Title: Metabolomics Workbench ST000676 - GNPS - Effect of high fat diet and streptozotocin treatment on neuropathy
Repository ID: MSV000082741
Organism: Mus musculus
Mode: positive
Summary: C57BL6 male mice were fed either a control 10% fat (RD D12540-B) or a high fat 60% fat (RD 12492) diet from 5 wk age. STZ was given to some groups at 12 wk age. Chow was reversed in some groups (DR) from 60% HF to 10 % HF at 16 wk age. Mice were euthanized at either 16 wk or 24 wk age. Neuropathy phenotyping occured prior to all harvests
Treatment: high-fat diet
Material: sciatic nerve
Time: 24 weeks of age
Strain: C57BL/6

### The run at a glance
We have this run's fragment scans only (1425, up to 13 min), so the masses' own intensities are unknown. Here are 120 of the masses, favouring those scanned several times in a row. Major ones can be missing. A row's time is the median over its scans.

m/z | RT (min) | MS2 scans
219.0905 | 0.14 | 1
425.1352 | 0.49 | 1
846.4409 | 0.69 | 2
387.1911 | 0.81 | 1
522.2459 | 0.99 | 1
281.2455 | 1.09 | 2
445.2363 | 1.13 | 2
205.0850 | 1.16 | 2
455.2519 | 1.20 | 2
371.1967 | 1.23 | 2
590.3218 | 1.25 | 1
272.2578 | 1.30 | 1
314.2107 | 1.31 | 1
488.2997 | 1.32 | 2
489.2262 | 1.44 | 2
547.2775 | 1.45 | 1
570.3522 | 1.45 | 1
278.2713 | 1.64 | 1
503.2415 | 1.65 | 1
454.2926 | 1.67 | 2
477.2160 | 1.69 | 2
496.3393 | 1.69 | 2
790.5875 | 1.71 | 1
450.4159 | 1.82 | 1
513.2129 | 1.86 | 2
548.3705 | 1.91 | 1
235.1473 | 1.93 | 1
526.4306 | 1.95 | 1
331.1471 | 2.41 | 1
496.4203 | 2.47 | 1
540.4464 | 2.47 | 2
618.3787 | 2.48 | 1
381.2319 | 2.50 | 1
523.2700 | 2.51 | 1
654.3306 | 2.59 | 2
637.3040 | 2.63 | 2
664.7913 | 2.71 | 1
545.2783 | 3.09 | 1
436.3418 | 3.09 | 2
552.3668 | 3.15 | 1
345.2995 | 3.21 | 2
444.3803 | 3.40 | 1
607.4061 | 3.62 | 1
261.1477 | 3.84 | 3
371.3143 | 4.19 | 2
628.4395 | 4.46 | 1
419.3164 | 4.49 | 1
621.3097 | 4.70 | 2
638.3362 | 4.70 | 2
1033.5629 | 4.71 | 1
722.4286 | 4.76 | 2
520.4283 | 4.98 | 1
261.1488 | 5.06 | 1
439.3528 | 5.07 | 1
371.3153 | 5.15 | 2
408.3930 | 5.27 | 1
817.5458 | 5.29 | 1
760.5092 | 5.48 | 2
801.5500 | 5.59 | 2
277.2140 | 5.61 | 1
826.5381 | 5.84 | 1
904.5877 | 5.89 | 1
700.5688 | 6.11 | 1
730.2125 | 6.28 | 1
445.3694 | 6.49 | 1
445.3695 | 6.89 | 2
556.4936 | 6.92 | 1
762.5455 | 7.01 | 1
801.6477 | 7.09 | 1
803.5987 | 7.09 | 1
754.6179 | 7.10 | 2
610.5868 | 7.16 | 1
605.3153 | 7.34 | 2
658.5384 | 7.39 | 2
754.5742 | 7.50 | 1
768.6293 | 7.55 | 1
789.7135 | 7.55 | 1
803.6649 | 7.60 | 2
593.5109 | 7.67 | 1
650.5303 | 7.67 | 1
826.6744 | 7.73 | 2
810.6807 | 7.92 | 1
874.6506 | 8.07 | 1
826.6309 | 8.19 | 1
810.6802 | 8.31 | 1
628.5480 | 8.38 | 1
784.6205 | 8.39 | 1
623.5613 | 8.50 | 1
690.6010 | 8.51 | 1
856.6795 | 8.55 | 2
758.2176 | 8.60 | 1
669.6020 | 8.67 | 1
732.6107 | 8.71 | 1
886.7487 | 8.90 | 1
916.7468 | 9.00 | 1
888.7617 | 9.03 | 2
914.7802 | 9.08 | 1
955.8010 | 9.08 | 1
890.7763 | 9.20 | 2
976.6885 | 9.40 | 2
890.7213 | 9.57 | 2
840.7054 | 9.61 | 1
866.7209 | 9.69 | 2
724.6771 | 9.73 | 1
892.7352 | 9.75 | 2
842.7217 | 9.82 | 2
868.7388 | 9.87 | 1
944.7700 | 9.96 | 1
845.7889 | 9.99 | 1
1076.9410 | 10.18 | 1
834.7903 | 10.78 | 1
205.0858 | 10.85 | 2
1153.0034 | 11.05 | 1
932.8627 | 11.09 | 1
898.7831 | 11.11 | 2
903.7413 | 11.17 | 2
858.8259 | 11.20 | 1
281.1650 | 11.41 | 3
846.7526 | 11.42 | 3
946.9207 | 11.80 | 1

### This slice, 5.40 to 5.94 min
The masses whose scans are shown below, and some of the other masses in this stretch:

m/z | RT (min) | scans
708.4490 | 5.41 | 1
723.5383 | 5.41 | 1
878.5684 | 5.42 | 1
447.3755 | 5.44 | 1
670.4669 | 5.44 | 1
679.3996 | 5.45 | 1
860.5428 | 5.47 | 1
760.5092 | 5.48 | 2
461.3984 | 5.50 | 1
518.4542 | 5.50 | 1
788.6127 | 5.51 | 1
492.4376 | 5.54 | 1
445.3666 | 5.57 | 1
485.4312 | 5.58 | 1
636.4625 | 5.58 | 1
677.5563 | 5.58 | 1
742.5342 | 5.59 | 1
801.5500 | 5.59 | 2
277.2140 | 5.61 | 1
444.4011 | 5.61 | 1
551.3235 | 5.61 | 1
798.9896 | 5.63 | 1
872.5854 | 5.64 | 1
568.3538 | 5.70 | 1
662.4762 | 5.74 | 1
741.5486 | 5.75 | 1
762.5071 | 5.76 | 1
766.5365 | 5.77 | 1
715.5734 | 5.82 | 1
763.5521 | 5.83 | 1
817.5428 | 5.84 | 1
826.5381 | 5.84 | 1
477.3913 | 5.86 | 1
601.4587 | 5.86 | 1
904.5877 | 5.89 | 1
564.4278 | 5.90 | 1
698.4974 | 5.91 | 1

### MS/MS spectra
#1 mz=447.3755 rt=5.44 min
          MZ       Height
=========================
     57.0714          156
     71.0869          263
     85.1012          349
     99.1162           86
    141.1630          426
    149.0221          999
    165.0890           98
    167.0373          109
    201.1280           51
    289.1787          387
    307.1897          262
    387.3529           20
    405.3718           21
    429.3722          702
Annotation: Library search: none. No confident formula. Small ions: 141.1630 C10H21+, 99.1162 C7H15+, 85.1012 C6H13+.

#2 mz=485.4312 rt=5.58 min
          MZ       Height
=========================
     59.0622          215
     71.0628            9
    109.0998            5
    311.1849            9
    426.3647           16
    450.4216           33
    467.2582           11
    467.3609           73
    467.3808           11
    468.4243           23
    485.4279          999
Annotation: Ion formula C28H57N2O4+; adduct and structure open. Another ion of the same compound would help confirm this.

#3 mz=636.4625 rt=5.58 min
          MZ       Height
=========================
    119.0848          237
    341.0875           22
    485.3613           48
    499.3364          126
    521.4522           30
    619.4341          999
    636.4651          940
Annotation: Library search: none. No confident formula. Neutral losses: NH3 to 619.4341. Small ions: 119.0848 C9H11+.

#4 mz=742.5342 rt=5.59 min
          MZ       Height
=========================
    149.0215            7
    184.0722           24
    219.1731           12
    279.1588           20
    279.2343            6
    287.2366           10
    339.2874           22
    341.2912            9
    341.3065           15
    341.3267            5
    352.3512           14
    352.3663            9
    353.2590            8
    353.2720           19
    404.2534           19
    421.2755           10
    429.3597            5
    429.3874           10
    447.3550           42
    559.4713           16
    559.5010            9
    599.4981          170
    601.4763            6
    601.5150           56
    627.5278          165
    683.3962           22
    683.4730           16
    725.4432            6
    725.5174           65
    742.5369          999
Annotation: Best ion formula, uncertain: C41H77NO8P+. A better scan would help confirm this.
Peaks:
  184.0722 = C5H15NO4P+
  219.1731 = C15H23O+
  279.1588 = C16H23O4+
  287.2366 = C20H31O+
  339.2874 = C21H39O3+
  353.2720 = C24H35NO+•
  404.2534 = C20H39NO5P+
  559.4713 = C36H63O4+
  599.4981 = C39H67O4+
  601.5150 = C39H69O4+
  742.5369 = C41H77NO8P+ (precursor)

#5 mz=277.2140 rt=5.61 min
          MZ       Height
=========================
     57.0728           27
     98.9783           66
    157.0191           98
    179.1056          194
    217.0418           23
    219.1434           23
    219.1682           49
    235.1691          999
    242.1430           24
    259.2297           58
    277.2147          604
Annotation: Best ion formula, uncertain: C18H29O2+. A better scan would help confirm this.
Peaks:
  179.1056 = C11H15O2+ (C7H14 lost)
  235.1691 = C15H23O2+ (C3H6 lost)
  277.2147 = C18H29O2+ (precursor)

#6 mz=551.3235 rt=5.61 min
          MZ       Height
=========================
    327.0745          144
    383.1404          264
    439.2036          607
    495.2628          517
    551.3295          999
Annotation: Best ion formula, uncertain: C34H48O4P+. A better scan would help confirm this.
Peaks:
  383.1404 = C22H24O4P+
  439.2036 = C26H32O4P+
  495.2628 = C30H40O4P+ (C4H8 lost)
  551.3295 = C34H48O4P+ (precursor)
Possible structures for C34H47O4P [M+H]+ (probability):
  bis(2,4-ditert-butylphenyl) phenyl phosphate, CC(C)(C)c1ccc(OP(=O)(Oc2ccccc2)Oc2ccc(C(C)(C)C)cc2C(C)(C)C)c(C(C)(C)C)c1 0.34
  not listed 0.66

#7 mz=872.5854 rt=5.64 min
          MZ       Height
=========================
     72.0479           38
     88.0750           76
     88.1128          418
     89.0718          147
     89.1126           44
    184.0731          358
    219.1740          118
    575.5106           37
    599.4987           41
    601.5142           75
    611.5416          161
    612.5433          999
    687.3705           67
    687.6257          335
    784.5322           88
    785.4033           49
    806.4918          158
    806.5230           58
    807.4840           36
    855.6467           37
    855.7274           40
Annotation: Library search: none. No confident formula. Small ions: 89.0718 C3H9N2O+, 88.1128 C5H14N+, 88.0750 C4H10NO+.

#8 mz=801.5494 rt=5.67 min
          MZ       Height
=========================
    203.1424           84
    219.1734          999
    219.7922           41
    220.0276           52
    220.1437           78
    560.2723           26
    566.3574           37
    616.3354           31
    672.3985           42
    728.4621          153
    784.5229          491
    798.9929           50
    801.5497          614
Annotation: [M+NH4]+ of C48H69N3O6; best candidate, uncertain: Irganox 3114, CC(C)(C)c1cc(Cn2c(=O)n(Cc3cc(C(C)(C)C)c(O)c(C(C)(C)C)c3)c(=O)n(Cc3cc(C(C)(C)C)c(O)c(C(C)(C)C)c3)c2=O)cc(C(C)(C)C)c1O. Likely class: Benzene and substituted derivatives.
Peaks:
  203.1424 = C14H19O+
  219.1734 = C15H23O+
  220.1437 = C12H18N3O+
  672.3985 = C40H54N3O6+
  728.4621 = C44H62N3O6+ (C4H11N lost)
  784.5229 = C48H70N3O6+ (NH3 lost)
  801.5497 = C48H73N4O6+ (precursor)
Possible structures for C48H69N3O6 [M+NH4]+ (probability):
  Irganox 3114, CC(C)(C)c1cc(Cn2c(=O)n(Cc3cc(C(C)(C)C)c(O)c(C(C)(C)C)c3)c(=O)n(Cc3cc(C(C)(C)C)c(O)c(C(C)(C)C)c3)c2=O)cc(C(C)(C)C)c1O 0.66
  not listed 0.34

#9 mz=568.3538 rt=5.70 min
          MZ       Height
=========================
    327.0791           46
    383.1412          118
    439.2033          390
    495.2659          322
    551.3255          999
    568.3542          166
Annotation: Ion C34H51NO4P+, likely [M+NH4]+ of C34H47O4P; structure open.
Peaks:
  327.0791 = C18H16O4P+
  383.1412 = C22H24O4P+
  439.2033 = C26H32O4P+
  495.2659 = C30H40O4P+ (C4H11N lost)
  551.3255 = C34H48O4P+ (NH3 lost)
  568.3542 = C34H51NO4P+ (precursor)
Possible structures for C34H47O4P [M+NH4]+ (probability):
  bis(2,4-ditert-butylphenyl) phenyl phosphate, CC(C)(C)c1ccc(OP(=O)(Oc2ccccc2)Oc2ccc(C(C)(C)C)cc2C(C)(C)C)c(C(C)(C)C)c1 0.22
  CC(C)(C)c1ccc(OP(=O)(Oc2ccc(C(C)(C)C)cc2)Oc2ccc(C(C)(C)C)cc2C(C)(C)C)cc1 (in silico) 0.12
  not listed 0.66

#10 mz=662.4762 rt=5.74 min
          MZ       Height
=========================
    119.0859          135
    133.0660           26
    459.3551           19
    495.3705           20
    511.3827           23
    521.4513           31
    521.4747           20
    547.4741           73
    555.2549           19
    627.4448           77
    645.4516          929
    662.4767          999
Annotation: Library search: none. No confident formula. Neutral losses: NH3 to 645.4516. Small ions: 119.0859 C9H11+.

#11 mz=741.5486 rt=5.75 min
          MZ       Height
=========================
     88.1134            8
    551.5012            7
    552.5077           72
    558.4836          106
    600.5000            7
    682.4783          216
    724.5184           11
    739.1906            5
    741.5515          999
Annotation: Ion C39H79N2NaO7P+, likely [M+Na]+ of C39H79N2O7P; structure open. A better scan would help confirm this.
Peaks:
  682.4783 = C36H70NNaO7P+ (C3H9N lost)
  724.5184 = C39H76NNaO7P+ (NH3 lost)
  741.5515 = C39H79N2NaO7P+ (precursor)

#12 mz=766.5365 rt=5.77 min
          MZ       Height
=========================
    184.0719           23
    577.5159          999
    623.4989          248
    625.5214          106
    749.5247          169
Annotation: Best ion formula, uncertain: C43H77NO8P+.
Peaks:
  577.5159 = C37H69O4+
  625.5214 = C41H69O4+

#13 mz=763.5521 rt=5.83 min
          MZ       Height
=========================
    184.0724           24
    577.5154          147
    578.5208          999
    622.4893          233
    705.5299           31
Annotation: Ion C40H80N2O9P+, likely [M+NH4]+ of C40H76NO9P; structure open.
Possible structures for C40H76NO9P [M+NH4]+ (probability):
  CCCCCCCCC=CCCCCCCCC(=O)OC(COC(=O)CCCCCCCCCCCCCCC)COP(=O)(O)OCC(N)C=O 0.11
  not listed 0.89

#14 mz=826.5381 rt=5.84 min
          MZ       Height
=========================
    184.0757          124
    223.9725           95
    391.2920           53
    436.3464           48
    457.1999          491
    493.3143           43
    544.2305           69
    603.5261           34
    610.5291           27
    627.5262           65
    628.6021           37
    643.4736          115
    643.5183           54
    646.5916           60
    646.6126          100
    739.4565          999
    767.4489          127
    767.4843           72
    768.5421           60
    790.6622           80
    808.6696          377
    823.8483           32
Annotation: Best ion formula, uncertain: C46H78NNaO8P+. A better scan would help confirm this.
Peaks:
  184.0757 = C12H10NO+
  457.1999 = C22H34O8P+
  643.4736 = C43H63O4+
  739.4565 = C41H67NNaO7P+•

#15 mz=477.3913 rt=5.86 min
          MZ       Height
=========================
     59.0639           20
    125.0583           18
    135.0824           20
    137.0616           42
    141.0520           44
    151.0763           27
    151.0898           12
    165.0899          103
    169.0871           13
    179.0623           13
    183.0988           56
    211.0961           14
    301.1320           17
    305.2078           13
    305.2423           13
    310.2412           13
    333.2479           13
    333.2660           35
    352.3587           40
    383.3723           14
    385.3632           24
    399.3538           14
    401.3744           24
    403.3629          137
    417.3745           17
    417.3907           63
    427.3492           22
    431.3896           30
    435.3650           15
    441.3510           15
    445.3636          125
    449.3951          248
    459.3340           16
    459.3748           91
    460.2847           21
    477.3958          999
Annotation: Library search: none. No confident formula. Neutral losses: CO to 449.3951, CH4O to 445.3636.

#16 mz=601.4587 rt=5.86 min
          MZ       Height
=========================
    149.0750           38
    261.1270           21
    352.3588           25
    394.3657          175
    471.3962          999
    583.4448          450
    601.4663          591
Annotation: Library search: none. Formula candidates: C36H61N2O5+ 0.79. The first would be C36H60N2O5 as [M+H]+. Assuming C36H61N2O5+: assigned ions: 583.4448 C36H59N2O4+, 394.3657 C25H48NO2+. Neutral losses: H2O to 583.4448.

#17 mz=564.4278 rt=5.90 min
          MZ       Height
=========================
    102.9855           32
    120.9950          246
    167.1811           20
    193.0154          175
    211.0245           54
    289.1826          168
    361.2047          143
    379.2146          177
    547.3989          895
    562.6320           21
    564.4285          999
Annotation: Tentatively Propanoic acid, 3,3'-sulfonylbis-, didodecyl ester, CCCCCCCCCCCCOC(=O)CCS(=O)(=O)CCC(=O)OCCCCCCCCCCCC or a related isomer (C30H58O6S, [M+NH4]+).
Peaks:
  120.9950 = C3H5O3S+
  193.0154 = C6H9O5S+
  289.1826 = C15H29O3S+
  379.2146 = C18H35O6S+
  547.3989 = C30H59O6S+ (NH3 lost)
  564.4285 = C30H62NO6S+ (precursor)

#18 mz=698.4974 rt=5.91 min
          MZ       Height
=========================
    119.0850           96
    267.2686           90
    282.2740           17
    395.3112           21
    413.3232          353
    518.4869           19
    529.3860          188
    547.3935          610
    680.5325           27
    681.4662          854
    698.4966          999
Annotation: Best ion formula, uncertain: C42H68NO7+.
Peaks:
  119.0850 = C9H11+
  267.2686 = C18H35O+
  413.3232 = C24H45O5+
  529.3860 = C33H53O5+
  681.4662 = C42H65O7+ (NH3 lost)
  698.4966 = C42H68NO7+ (precursor)
Possible structures for C42H64O7 [M+NH4]+ (probability):
  CCCCCCCCCCCCCCCCCC(=O)OCC(O)C1OC(c2ccc(C)c(C)c2)OC2COC(c3ccc(C)c(C)c3)OC21 0.23
  not listed 0.77

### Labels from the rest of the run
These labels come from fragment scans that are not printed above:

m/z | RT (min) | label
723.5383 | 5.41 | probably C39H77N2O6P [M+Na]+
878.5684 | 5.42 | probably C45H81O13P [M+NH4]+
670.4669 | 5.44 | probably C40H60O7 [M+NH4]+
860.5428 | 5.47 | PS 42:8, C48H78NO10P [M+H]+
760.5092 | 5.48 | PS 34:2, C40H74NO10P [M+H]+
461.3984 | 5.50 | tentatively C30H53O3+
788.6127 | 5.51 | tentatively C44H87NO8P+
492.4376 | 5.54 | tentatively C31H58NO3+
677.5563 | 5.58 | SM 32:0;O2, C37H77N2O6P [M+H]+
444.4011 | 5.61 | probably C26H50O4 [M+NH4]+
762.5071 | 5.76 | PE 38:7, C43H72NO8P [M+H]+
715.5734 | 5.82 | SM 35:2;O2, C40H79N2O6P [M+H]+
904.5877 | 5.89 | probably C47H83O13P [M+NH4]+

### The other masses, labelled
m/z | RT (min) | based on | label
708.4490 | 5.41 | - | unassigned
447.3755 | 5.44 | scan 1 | unassigned
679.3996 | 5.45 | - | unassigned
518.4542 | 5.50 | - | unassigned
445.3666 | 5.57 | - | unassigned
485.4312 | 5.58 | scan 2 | probably C28H57N2O4+
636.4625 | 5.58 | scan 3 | unassigned
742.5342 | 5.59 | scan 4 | tentatively C41H77NO8P+
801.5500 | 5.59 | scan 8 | tentatively Irganox 3114, C48H69N3O6 [M+NH4]+, usually a lab contaminant
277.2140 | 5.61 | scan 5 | tentatively C18H29O2+
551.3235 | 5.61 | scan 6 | tentatively C34H48O4P+
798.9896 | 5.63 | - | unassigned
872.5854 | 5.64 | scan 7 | unassigned
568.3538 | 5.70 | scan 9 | probably C34H47O4P [M+NH4]+
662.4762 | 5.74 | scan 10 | unassigned
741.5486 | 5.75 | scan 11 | probably C39H79N2O7P [M+Na]+
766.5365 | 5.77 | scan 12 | tentatively C43H77NO8P+
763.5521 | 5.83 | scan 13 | probably C40H76NO9P [M+NH4]+
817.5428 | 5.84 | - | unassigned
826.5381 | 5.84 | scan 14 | tentatively C46H78NNaO8P+
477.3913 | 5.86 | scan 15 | unassigned
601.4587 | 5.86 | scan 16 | unassigned
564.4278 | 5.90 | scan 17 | tentatively Propanoic acid, 3,3'-sulfonylbis-, didodecyl ester or an isomer, C30H58O6S [M+NH4]+, usually a lab contaminant
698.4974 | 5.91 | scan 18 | tentatively C42H68NO7+